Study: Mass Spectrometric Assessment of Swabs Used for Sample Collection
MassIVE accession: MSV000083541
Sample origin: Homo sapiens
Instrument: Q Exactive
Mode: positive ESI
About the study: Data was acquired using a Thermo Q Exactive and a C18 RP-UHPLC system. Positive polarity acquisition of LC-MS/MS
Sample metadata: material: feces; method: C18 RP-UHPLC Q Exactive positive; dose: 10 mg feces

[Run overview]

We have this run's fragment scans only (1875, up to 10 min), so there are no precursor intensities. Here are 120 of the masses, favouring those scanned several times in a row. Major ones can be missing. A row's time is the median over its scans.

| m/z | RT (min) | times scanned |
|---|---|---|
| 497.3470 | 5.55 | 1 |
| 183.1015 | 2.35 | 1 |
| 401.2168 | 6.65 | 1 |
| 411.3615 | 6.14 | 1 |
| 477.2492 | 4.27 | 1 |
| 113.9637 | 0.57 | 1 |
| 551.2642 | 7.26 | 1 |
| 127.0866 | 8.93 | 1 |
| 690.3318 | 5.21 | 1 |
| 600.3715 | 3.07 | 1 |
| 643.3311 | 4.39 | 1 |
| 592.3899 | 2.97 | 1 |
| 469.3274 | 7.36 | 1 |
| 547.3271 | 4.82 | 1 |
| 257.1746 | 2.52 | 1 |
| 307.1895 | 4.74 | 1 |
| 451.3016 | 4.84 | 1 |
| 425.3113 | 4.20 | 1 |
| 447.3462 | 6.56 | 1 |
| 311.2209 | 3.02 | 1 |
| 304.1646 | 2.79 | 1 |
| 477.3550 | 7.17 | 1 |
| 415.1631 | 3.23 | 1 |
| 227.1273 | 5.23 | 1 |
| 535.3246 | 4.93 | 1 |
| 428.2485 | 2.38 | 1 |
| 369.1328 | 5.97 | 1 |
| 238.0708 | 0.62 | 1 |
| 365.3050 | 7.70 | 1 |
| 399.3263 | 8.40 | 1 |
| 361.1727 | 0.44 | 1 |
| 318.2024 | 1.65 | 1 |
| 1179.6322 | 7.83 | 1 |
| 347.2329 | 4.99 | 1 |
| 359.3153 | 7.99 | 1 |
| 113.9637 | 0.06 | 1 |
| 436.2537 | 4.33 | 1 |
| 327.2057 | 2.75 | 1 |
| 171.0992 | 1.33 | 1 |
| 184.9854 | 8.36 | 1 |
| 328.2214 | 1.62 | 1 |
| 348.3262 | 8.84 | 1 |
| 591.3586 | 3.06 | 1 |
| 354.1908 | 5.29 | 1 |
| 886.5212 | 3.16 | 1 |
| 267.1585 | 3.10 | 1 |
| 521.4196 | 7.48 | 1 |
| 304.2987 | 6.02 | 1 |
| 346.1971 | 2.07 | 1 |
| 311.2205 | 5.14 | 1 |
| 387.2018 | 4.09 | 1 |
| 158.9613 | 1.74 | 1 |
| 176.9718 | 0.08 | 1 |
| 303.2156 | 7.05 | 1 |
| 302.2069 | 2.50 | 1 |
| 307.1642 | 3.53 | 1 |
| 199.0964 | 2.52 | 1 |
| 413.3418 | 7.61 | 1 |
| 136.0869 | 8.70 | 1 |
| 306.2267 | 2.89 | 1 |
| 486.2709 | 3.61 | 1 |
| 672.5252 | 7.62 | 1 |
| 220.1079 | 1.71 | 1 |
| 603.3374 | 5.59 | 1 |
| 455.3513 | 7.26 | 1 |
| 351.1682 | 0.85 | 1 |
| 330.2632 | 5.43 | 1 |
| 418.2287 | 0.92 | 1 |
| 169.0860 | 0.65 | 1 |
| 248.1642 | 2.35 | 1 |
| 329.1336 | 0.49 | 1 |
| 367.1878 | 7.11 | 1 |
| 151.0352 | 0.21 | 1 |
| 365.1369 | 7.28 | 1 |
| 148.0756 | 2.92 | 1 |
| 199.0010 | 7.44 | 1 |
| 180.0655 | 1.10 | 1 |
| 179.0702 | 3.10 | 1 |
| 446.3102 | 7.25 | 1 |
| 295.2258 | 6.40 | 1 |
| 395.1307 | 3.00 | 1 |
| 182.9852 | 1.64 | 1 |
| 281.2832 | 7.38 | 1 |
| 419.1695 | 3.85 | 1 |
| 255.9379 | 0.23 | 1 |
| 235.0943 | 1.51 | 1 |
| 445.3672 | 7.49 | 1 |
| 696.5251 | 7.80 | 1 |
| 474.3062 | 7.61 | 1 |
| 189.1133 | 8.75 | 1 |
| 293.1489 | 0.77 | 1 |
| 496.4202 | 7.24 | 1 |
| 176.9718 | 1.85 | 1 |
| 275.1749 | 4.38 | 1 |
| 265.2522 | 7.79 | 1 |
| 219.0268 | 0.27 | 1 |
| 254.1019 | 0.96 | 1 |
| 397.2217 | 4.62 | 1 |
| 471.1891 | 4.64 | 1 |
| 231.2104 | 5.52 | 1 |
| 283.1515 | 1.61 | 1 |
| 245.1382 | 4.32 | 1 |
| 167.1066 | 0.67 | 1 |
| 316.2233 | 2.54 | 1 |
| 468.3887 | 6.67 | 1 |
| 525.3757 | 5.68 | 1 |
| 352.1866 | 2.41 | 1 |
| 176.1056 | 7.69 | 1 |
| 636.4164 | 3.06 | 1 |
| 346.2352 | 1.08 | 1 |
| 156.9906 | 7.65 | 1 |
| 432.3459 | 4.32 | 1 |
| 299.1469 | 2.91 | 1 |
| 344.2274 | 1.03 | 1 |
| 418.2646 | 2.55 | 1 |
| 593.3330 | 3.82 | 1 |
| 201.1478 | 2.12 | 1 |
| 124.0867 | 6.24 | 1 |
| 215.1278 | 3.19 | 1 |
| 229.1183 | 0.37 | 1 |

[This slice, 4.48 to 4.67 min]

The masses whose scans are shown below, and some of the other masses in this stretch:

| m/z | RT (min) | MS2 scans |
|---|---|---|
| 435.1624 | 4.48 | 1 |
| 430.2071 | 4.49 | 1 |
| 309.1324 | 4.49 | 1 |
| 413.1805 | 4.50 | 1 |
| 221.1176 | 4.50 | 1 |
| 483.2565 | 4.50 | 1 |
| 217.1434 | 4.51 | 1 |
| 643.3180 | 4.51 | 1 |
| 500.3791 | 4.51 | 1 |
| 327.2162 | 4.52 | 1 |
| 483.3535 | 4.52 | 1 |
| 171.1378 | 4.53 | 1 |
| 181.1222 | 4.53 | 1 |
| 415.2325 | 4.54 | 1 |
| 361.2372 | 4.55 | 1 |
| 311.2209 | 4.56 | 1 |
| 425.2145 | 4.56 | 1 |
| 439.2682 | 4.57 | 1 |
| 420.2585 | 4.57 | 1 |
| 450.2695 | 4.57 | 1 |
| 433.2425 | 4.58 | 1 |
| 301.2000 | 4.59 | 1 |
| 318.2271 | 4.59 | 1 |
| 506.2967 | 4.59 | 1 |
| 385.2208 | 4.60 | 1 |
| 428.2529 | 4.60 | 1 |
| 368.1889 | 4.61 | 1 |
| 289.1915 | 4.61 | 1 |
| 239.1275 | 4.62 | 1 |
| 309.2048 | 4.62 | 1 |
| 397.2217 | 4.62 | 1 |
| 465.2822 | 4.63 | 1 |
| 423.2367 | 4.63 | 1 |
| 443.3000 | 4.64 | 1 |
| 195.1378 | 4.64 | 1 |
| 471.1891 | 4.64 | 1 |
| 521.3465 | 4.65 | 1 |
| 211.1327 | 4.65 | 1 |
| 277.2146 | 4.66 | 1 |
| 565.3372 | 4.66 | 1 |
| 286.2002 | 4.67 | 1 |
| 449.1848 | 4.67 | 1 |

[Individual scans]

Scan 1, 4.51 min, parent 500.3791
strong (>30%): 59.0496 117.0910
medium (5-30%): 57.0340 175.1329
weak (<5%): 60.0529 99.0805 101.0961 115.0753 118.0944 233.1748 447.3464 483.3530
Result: [M+NH4]+ of C24H50O9, probably PPG (8), CC(O)COC(C)COC(C)COC(C)COC(C)COC(C)COC(C)COC(C)CO.
Assigned peaks: 233.1748: C12H25O4+; 175.1329: C9H19O3+; 117.0910: C6H13O2+; 59.0496: C3H7O+; 57.0340: C3H5O+
Chance of each structure for C24H50O9 [M+NH4]+: 72% PPG (8), CC(O)COC(C)COC(C)COC(C)COC(C)COC(C)COC(C)COC(C)CO; 6% CC(O)COC(C)COC(C)COC(C)COCC(C)OCC(C)OCC(C)OCC(C)O; 22% not listed

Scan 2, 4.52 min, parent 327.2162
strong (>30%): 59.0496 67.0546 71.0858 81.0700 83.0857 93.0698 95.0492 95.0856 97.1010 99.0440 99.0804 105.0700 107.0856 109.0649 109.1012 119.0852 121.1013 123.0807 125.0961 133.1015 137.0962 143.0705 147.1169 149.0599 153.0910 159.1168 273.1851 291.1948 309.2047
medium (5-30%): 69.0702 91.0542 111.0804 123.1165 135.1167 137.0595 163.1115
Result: The ion is C18H31O5+.
Assigned peaks: 309.2047: C18H29O4+ (loss of H2O); 291.1948: C18H27O3+ (loss of 2 H2O); 273.1851: C18H25O2+ (loss of 3 H2O); 163.1115: C11H15O+; 159.1168: C12H15+; 153.0910: C9H13O2+; 149.0599: C9H9O2+; 147.1169: C11H15+; 143.0705: C7H11O3+; 137.0962: C9H13O+; 137.0595: C8H9O2+; 135.1167: C10H15+; 133.1015: C10H13+; 125.0961: C8H13O+; 123.1165: C9H15+; 123.0807: C8H11O+; 121.1013: C9H13+; 119.0852: C9H11+; 111.0804: C7H11O+; 109.1012: C8H13+; 109.0649: C7H9O+; 107.0856: C8H11+; 105.0700: C8H9+; 99.0804: C6H11O+; 99.0440: C5H7O2+; 97.1010: C7H13+; 95.0856: C7H11+; 95.0492: C6H7O+; 93.0698: C7H9+; 91.0542: C7H7+; 83.0857: C6H11+; 81.0700: C6H9+; 71.0858: C5H11+; 69.0702: C5H9+; 67.0546: C5H7+; 59.0496: C3H7O+

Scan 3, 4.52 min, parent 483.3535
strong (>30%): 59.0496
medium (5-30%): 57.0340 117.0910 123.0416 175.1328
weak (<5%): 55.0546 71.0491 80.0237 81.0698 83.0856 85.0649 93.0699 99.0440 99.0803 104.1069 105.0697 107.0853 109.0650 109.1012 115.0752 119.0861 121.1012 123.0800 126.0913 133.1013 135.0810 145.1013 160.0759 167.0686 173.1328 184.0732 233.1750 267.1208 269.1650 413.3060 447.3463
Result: Appears at about the same time as scan 1, and the two masses fit one molecule, C24H50O9, as [M+NH4]+ there and [M+H]+ here. Level 3: C24H50O9 | [M+H]+ | PPG (8) or isomer | CC(COC(C)COC(C)COC(C)COC(C)COC(C)COC(C)CO)OCC(C)O.
Assigned peaks: 233.1750: C12H25O4+; 175.1328: C9H19O3+; 117.0910: C6H13O2+; 115.0752: C6H11O2+; 99.0803: C6H11O+; 59.0496: C3H7O+; 57.0340: C3H5O+

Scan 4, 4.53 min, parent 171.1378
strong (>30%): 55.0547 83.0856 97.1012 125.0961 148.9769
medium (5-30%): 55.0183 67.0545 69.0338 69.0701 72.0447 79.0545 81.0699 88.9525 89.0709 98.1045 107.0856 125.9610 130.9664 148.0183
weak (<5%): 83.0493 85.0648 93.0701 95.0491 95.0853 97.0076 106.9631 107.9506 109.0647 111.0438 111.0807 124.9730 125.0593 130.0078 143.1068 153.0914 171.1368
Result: The ion is C10H19O2+. May be an in-source fragment.
Assigned peaks: 171.1368: C10H19O2+ (precursor); 125.0961: C8H13O+ (loss of C2H6O); 107.0856: C8H11+; 97.1012: C7H13+ (loss of C3H6O2); 93.0701: C7H9+; 83.0856: C6H11+ (loss of C4H8O2); 81.0699: C6H9+ (loss of C4H10O2); 79.0545: C6H7+; 69.0701: C5H9+; 69.0338: C4H5O+; 67.0545: C5H7+; 55.0547: C4H7+; 55.0183: C3H3O+

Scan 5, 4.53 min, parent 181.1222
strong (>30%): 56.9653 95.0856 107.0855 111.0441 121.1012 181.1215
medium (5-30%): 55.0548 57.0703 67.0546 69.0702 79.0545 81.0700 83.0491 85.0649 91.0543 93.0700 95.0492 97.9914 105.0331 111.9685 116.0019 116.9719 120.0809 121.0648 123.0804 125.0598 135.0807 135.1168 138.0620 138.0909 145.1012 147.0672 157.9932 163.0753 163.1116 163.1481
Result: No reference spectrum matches. No confident formula. Mass differences fit H2O to 163.1116, CH2O2 to 135.1168, C2H6O to 135.0807, C2H4O2 to 121.1012. Small ions: 135.1168 C10H15+, 135.0807 C9H11O+, 125.0598 C7H9O2+, 121.1012 C9H13+, 120.0809 C8H10N+, 107.0855 C8H11+, 95.0856 C7H11+, 95.0492 C6H7O+, 93.0700 C7H9+, 91.0543 C7H7+, 85.0649 C5H9O+, 81.0700 C6H9+, 79.0545 C6H7+, 69.0702 C5H9+, 67.0546 C5H7+, 57.0703 C4H9+, 55.0548 C4H7+.

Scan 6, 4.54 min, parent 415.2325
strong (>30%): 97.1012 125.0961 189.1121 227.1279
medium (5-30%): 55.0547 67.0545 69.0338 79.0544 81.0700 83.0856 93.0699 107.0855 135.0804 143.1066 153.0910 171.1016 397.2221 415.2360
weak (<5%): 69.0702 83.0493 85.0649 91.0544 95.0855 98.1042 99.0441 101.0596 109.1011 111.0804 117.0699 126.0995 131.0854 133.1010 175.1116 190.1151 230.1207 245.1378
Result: The ion is C21H35O8+.
Assigned peaks: 415.2360: C21H35O8+ (precursor); 397.2221: C21H33O7+ (loss of H2O); 227.1279: C12H19O4+; 189.1121: C9H17O4+; 171.1016: C9H15O3+; 153.0910: C9H13O2+; 143.1066: C8H15O2+; 135.0804: C9H11O+; 125.0961: C8H13O+; 107.0855: C8H11+; 97.1012: C7H13+; 93.0699: C7H9+; 83.0856: C6H11+; 81.0700: C6H9+; 79.0544: C6H7+; 69.0702: C5H9+; 69.0338: C4H5O+; 67.0545: C5H7+; 55.0547: C4H7+

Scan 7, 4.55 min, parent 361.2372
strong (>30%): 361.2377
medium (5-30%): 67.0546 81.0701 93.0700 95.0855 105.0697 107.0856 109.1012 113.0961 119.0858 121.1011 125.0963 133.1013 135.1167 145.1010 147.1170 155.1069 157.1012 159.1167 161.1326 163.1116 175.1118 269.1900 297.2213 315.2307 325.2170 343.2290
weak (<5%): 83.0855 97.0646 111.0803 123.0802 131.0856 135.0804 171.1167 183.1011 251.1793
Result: The ion is C22H33O4+.
Assigned peaks: 361.2377: C22H33O4+ (precursor); 325.2170: C22H29O2+ (loss of 2 H2O); 315.2307: C21H31O2+ (loss of CH2O2); 297.2213: C21H29O+ (loss of CH2O2 + H2O); 269.1900: C19H25O+ (loss of C3H8O3); 251.1793: C19H23+; 183.1011: C10H15O3+; 175.1118: C12H15O+; 171.1167: C13H15+; 163.1116: C11H15O+; 161.1326: C12H17+; 159.1167: C12H15+; 157.1012: C12H13+; 155.1069: C9H15O2+; 147.1170: C11H15+; 145.1010: C11H13+; 135.1167: C10H15+; 135.0804: C9H11O+; 133.1013: C10H13+; 131.0856: C10H11+; 125.0963: C8H13O+; 123.0802: C8H11O+; 121.1011: C9H13+; 119.0858: C9H11+; 113.0961: C7H13O+; 111.0803: C7H11O+; 109.1012: C8H13+; 107.0856: C8H11+; 105.0697: C8H9+; 97.0646: C6H9O+; 95.0855: C7H11+; 93.0700: C7H9+; 83.0855: C6H11+; 81.0701: C6H9+; 67.0546: C5H7+

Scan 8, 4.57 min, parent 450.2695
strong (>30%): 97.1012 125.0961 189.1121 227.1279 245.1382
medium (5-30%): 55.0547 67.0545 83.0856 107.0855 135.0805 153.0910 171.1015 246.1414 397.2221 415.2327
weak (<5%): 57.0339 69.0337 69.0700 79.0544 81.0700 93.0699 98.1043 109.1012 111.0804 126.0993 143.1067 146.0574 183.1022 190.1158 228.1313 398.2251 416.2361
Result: Ion formula probably C21H40NO9+.
Assigned peaks: 415.2327: C21H35O8+ (loss of H2O + NH3); 397.2221: C21H33O7+ (loss of 2 H2O + NH3); 245.1382: C12H21O5+; 227.1279: C12H19O4+; 189.1121: C9H17O4+; 171.1015: C9H15O3+; 153.0910: C9H13O2+; 143.1067: C8H15O2+; 135.0805: C9H11O+; 125.0961: C8H13O+; 107.0855: C8H11+; 97.1012: C7H13+; 83.0856: C6H11+; 67.0545: C5H7+; 55.0547: C4H7+

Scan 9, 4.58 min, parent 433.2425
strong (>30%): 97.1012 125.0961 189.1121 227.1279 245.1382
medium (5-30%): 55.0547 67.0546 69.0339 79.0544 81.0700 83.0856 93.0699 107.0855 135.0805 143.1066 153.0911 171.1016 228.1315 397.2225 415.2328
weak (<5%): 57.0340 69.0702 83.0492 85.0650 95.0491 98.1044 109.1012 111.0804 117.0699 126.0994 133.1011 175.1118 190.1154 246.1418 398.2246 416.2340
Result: Ion formula probably C21H37O9+.
Assigned peaks: 415.2328: C21H35O8+ (loss of H2O); 397.2225: C21H33O7+ (loss of 2 H2O); 245.1382: C12H21O5+; 227.1279: C12H19O4+; 189.1121: C9H17O4+; 171.1016: C9H15O3+; 153.0911: C9H13O2+; 143.1066: C8H15O2+; 135.0805: C9H11O+; 125.0961: C8H13O+; 111.0804: C7H11O+; 109.1012: C8H13+; 107.0855: C8H11+; 97.1012: C7H13+; 93.0699: C7H9+; 83.0856: C6H11+; 81.0700: C6H9+; 79.0544: C6H7+; 69.0339: C4H5O+; 67.0546: C5H7+; 57.0340: C3H5O+; 55.0547: C4H7+

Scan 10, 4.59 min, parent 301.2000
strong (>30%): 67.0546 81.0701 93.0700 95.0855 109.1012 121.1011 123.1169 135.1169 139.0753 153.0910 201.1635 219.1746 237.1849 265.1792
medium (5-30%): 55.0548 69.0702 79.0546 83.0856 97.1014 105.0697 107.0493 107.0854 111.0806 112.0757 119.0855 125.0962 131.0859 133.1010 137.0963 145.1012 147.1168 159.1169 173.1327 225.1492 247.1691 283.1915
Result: Likely formula C16H28O5 ([M+H]+, ion C16H29O5+).
Assigned peaks: 283.1915: C16H27O4+ (loss of H2O); 265.1792: C16H25O3+ (loss of 2 H2O); 247.1691: C16H23O2+ (loss of 3 H2O); 237.1849: C15H25O2+ (loss of CH2O2 + H2O); 225.1492: C13H21O3+ (loss of C3H8O2); 219.1746: C15H23O+; 201.1635: C15H21+; 173.1327: C13H17+; 159.1169: C12H15+; 153.0910: C9H13O2+; 147.1168: C11H15+; 145.1012: C11H13+; 139.0753: C8H11O2+; 137.0963: C9H13O+; 135.1169: C10H15+; 133.1010: C10H13+; 131.0859: C10H11+; 125.0962: C8H13O+; 123.1169: C9H15+; 121.1011: C9H13+; 119.0855: C9H11+; 111.0806: C7H11O+; 109.1012: C8H13+; 107.0854: C8H11+; 107.0493: C7H7O+; 105.0697: C8H9+; 97.1014: C7H13+; 95.0855: C7H11+; 93.0700: C7H9+; 83.0856: C6H11+; 81.0701: C6H9+; 79.0546: C6H7+; 69.0702: C5H9+; 67.0546: C5H7+; 55.0548: C4H7+
Chance of each structure for C16H28O5 [M+H]+: 11% O=C(O)CCCCCCCC(=O)CCCCCCC(=O)O (in silico); 89% not listed

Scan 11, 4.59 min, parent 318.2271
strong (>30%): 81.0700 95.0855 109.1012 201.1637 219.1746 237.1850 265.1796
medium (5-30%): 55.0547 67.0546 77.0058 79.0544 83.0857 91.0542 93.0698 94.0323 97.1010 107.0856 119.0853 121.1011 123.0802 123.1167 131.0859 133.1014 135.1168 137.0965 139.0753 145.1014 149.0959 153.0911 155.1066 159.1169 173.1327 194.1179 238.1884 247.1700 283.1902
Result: Appears at about the same time as scan 10, and the two masses fit one molecule, C16H28O5, as [M+H]+ there and [M+NH4]+ here. That would make the ion C16H32NO5+.
Assigned peaks: 283.1902: C16H27O4+ (loss of H2O + NH3); 265.1796: C16H25O3+ (loss of 2 H2O + NH3); 247.1700: C16H23O2+; 237.1850: C15H25O2+; 219.1746: C15H23O+; 201.1637: C15H21+; 173.1327: C13H17+; 159.1169: C12H15+; 155.1066: C9H15O2+; 153.0911: C9H13O2+; 149.0959: C10H13O+; 145.1014: C11H13+; 139.0753: C8H11O2+; 137.0965: C9H13O+; 135.1168: C10H15+; 133.1014: C10H13+; 131.0859: C10H11+; 123.1167: C9H15+; 123.0802: C8H11O+; 121.1011: C9H13+; 119.0853: C9H11+; 109.1012: C8H13+; 107.0856: C8H11+; 97.1010: C7H13+; 95.0855: C7H11+; 93.0698: C7H9+; 91.0542: C7H7+; 83.0857: C6H11+; 81.0700: C6H9+; 79.0544: C6H7+; 67.0546: C5H7+; 55.0547: C4H7+

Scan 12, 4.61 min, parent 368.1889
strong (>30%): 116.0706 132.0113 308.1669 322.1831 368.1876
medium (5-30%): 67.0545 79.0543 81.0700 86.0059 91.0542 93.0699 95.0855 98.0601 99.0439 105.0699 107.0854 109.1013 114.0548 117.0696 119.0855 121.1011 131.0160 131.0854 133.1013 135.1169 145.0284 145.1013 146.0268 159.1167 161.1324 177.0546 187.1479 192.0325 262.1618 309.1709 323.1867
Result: Likely formula C19H29NO4S ([M+H]+, ion C19H30NO4S+).
Assigned peaks: 368.1876: C19H30NO4S+ (precursor); 322.1831: C18H28NO2S+ (loss of CH2O2); 308.1669: C17H26NO2S+ (loss of C2H4O2); 262.1618: C16H24NS+; 192.0325: C6H10NO4S+; 187.1479: C14H19+; 177.0546: C10H9O3+; 161.1324: C12H17+; 159.1167: C12H15+; 146.0268: C5H8NO2S+; 145.1013: C11H13+; 145.0284: C9H5O2+; 135.1169: C10H15+; 133.1013: C10H13+; 132.0113: C4H6NO2S+; 131.0854: C10H11+; 131.0160: C5H7O2S+; 121.1011: C9H13+; 119.0855: C9H11+; 117.0696: C9H9+; 116.0706: C5H10NO2+; 114.0548: C5H8NO2+; 109.1013: C8H13+; 107.0854: C8H11+; 105.0699: C8H9+; 99.0439: C5H7O2+; 98.0601: C5H8NO+; 95.0855: C7H11+; 93.0699: C7H9+; 91.0542: C7H7+; 86.0059: C3H4NS+; 81.0700: C6H9+; 79.0543: C6H7+; 67.0545: C5H7+

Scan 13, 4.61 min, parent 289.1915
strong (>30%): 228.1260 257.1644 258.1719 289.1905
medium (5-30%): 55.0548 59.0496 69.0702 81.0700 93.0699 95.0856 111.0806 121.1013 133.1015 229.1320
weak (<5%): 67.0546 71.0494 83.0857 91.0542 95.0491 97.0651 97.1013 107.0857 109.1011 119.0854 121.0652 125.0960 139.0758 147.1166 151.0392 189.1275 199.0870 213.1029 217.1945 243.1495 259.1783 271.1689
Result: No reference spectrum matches. Tentative formulas, best first: C17H25N2O2+, score 0.76. If right, neutral C17H24N2O2, [M+H]+. If C17H25N2O2+: fragment formulas: 257.1644 C16H21N2O+, 243.1495 C15H19N2O+, 217.1945 C16H25+, 189.1275 C13H17O+, 147.1166 C11H15+, 133.1015 C10H13+, 125.0960 C8H13O+, 121.1013 C9H13+, 121.0652 C8H9O+, 111.0806 C7H11O+, 109.1011 C8H13+, 107.0857 C8H11+, 97.1013 C7H13+, 97.0651 C6H9O+, 95.0856 C7H11+, 95.0491 C6H7O+, 93.0699 C7H9+, 91.0542 C7H7+, 83.0857 C6H11+, 81.0700 C6H9+, 69.0702 C5H9+, 67.0546 C5H7+, 59.0496 C3H7O+, 55.0548 C4H7+.

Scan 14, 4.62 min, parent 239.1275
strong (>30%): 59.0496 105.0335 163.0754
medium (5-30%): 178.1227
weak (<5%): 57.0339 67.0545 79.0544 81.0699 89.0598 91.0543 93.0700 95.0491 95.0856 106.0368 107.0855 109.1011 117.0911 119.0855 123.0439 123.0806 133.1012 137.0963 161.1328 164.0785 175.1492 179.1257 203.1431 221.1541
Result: Likely formula C13H18O4 ([M+H]+, ion C13H19O4+). Class: Benzene and substituted derivatives.
Assigned peaks: 163.0754: C10H11O2+ (loss of C3H8O2); 105.0335: C7H5O+; 95.0856: C7H11+; 59.0496: C3H7O+
Chance of each structure for C13H18O4 [M+H]+: 10% 1-(2-hydroxypropoxy)propan-2-yl benzoate, CC(O)COCC(C)OC(=O)c1ccccc1; 90% not listed

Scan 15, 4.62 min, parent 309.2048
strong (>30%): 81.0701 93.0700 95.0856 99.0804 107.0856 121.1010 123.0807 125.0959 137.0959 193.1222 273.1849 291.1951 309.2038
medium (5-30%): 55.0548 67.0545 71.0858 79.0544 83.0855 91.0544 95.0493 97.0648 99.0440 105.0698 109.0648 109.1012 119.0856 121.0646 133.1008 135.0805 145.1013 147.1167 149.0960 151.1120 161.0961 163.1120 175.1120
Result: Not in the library, but it fragments like FA 18:3;O offset by +13.9793 = +O -H2. Formula C18H28O4, [M+H]+. The link is tentative.
Assigned peaks: 309.2038: C18H29O4+ (precursor); 291.1951: C18H27O3+ (loss of H2O); 193.1222: C12H17O2+; 175.1120: C12H15O+; 163.1120: C11H15O+; 161.0961: C11H13O+; 151.1120: C10H15O+; 149.0960: C10H13O+; 147.1167: C11H15+; 145.1013: C11H13+; 137.0959: C9H13O+; 135.0805: C9H11O+; 133.1008: C10H13+; 123.0807: C8H11O+; 121.1010: C9H13+; 121.0646: C8H9O+; 119.0856: C9H11+; 109.1012: C8H13+; 109.0648: C7H9O+; 107.0856: C8H11+; 105.0698: C8H9+; 99.0804: C6H11O+; 97.0648: C6H9O+; 95.0856: C7H11+; 95.0493: C6H7O+; 93.0700: C7H9+; 91.0544: C7H7+; 83.0855: C6H11+; 81.0701: C6H9+; 79.0544: C6H7+; 71.0858: C5H11+; 67.0545: C5H7+; 55.0548: C4H7+

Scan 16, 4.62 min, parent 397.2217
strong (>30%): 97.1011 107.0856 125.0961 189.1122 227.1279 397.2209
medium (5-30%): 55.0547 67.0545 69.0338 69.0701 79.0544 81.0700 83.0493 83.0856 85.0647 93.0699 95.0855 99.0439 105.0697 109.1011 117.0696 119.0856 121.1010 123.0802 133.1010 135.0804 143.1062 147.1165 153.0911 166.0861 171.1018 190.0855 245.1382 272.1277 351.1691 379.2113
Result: Ion formula probably C21H33O7+. Another ion of the same compound would help confirm this.
Assigned peaks: 397.2209: C21H33O7+ (precursor); 379.2113: C21H31O6+ (loss of H2O); 245.1382: C12H21O5+; 227.1279: C12H19O4+; 189.1122: C9H17O4+; 171.1018: C9H15O3+; 153.0911: C9H13O2+; 147.1165: C11H15+; 143.1062: C8H15O2+; 135.0804: C9H11O+; 133.1010: C10H13+; 125.0961: C8H13O+; 123.0802: C8H11O+; 121.1010: C9H13+; 119.0856: C9H11+; 117.0696: C9H9+; 109.1011: C8H13+; 107.0856: C8H11+; 105.0697: C8H9+; 99.0439: C5H7O2+; 97.1011: C7H13+; 95.0855: C7H11+; 93.0699: C7H9+; 85.0647: C5H9O+; 83.0856: C6H11+; 83.0493: C5H7O+; 81.0700: C6H9+; 79.0544: C6H7+; 69.0701: C5H9+; 69.0338: C4H5O+; 67.0545: C5H7+; 55.0547: C4H7+

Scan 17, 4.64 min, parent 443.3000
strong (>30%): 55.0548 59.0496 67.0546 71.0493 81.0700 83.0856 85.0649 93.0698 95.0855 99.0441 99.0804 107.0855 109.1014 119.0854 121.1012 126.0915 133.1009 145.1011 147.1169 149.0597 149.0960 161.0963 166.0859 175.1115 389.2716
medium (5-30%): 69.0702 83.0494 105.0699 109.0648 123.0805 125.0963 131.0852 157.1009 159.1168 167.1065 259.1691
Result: Ion formula probably C24H43O7+.
Assigned peaks: 175.1115: C12H15O+; 167.1065: C10H15O2+; 161.0963: C11H13O+; 159.1168: C12H15+; 157.1009: C12H13+; 149.0960: C10H13O+; 149.0597: C9H9O2+; 147.1169: C11H15+; 145.1011: C11H13+; 133.1009: C10H13+; 131.0852: C10H11+; 125.0963: C8H13O+; 123.0805: C8H11O+; 121.1012: C9H13+; 119.0854: C9H11+; 109.1014: C8H13+; 109.0648: C7H9O+; 107.0855: C8H11+; 105.0699: C8H9+; 99.0804: C6H11O+; 99.0441: C5H7O2+; 95.0855: C7H11+; 93.0698: C7H9+; 85.0649: C5H9O+; 83.0856: C6H11+; 83.0494: C5H7O+; 81.0700: C6H9+; 71.0493: C4H7O+; 69.0702: C5H9+; 67.0546: C5H7+; 59.0496: C3H7O+; 55.0548: C4H7+

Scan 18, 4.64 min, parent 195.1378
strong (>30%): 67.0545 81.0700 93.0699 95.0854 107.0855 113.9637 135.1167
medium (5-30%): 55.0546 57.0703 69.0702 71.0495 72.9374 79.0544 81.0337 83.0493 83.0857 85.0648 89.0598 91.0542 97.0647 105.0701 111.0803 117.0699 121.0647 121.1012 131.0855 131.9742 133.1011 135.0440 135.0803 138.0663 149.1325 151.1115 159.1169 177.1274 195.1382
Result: The ion is C12H19O2+.
Assigned peaks: 195.1382: C12H19O2+ (precursor); 177.1274: C12H17O+ (loss of H2O); 159.1169: C12H15+ (loss of 2 H2O); 151.1115: C10H15O+ (loss of C2H4O); 149.1325: C11H17+ (loss of CH2O2); 135.1167: C10H15+ (loss of C2H4O2); 135.0803: C9H11O+ (loss of C3H8O); 133.1011: C10H13+ (loss of C2H6O2); 131.0855: C10H11+; 121.1012: C9H13+ (loss of C3H6O2); 121.0647: C8H9O+ (loss of C4H10O); 117.0699: C9H9+; 111.0803: C7H11O+ (loss of C5H8O); 107.0855: C8H11+ (loss of C4H8O2); 105.0701: C8H9+ (loss of C4H10O2); 97.0647: C6H9O+ (loss of C6H10O); 95.0854: C7H11+; 93.0699: C7H9+; 91.0542: C7H7+; 85.0648: C5H9O+; 83.0857: C6H11+; 83.0493: C5H7O+; 81.0700: C6H9+; 81.0337: C5H5O+; 79.0544: C6H7+; 71.0495: C4H7O+; 69.0702: C5H9+; 67.0545: C5H7+; 57.0703: C4H9+; 55.0546: C4H7+

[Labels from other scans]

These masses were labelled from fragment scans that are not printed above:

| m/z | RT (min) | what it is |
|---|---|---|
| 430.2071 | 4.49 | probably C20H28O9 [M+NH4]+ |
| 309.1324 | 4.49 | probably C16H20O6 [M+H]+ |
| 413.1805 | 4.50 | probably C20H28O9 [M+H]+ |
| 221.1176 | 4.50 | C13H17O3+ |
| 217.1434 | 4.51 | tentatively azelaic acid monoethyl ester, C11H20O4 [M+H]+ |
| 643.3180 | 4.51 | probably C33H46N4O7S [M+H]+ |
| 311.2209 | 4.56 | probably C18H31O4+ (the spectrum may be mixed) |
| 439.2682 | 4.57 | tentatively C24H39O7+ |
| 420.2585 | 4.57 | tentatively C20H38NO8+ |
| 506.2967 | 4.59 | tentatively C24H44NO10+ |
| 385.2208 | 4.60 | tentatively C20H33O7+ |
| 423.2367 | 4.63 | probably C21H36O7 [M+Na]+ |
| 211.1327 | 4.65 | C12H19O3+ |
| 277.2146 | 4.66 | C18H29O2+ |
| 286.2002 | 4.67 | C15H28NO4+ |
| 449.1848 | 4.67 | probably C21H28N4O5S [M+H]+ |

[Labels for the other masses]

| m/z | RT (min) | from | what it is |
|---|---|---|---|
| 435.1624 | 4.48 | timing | probably [M+Na]+ of the molecule that gives 413.1805 (C20H28O9) |
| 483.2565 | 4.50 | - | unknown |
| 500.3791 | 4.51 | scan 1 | likely PPG (8), C24H50O9 [M+NH4]+, usually a lab contaminant |
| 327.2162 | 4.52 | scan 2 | C18H31O5+ |
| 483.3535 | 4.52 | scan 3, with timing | probably [M+H]+ of the molecule that gives 500.3791 (likely PPG (8)), usually a lab contaminant |
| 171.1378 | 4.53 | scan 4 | C10H19O2+ |
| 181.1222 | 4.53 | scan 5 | unknown |
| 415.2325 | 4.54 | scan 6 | C21H35O8+ |
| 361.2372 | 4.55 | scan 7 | C22H33O4+ |
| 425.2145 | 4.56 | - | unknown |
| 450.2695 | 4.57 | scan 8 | tentatively C21H40NO9+ |
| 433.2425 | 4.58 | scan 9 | tentatively C21H37O9+ |
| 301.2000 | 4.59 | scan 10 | probably C16H28O5 [M+H]+ |
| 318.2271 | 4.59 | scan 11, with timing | probably [M+NH4]+ of the molecule that gives 301.2000 (C16H28O5) |
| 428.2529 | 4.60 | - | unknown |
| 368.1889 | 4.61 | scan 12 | probably C19H29NO4S [M+H]+ |
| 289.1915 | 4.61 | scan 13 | unknown |
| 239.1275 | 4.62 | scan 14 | probably C13H18O4 [M+H]+ |
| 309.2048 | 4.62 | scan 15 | probably C18H28O4 [M+H]+ |
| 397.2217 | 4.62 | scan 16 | tentatively C21H33O7+ |
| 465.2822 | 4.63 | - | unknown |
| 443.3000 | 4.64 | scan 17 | tentatively C24H43O7+ |
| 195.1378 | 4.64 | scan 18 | C12H19O2+ |
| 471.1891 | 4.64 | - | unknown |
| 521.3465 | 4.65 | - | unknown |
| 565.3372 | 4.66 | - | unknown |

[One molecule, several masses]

- At 4.50 min, 2 masses probably come from one molecule, C20H28O9: 413.1805 [M+H]+ and 435.1624 [M+Na]+.
- At 4.51 min, 2 masses probably come from one molecule, likely PPG (8) (C24H50O9), usually a lab contaminant: 500.3791 [M+NH4]+ and 483.3535 [M+H]+.
- At 4.59 min, 2 masses probably come from one molecule, C16H28O5: 301.2000 [M+H]+ and 318.2271 [M+NH4]+.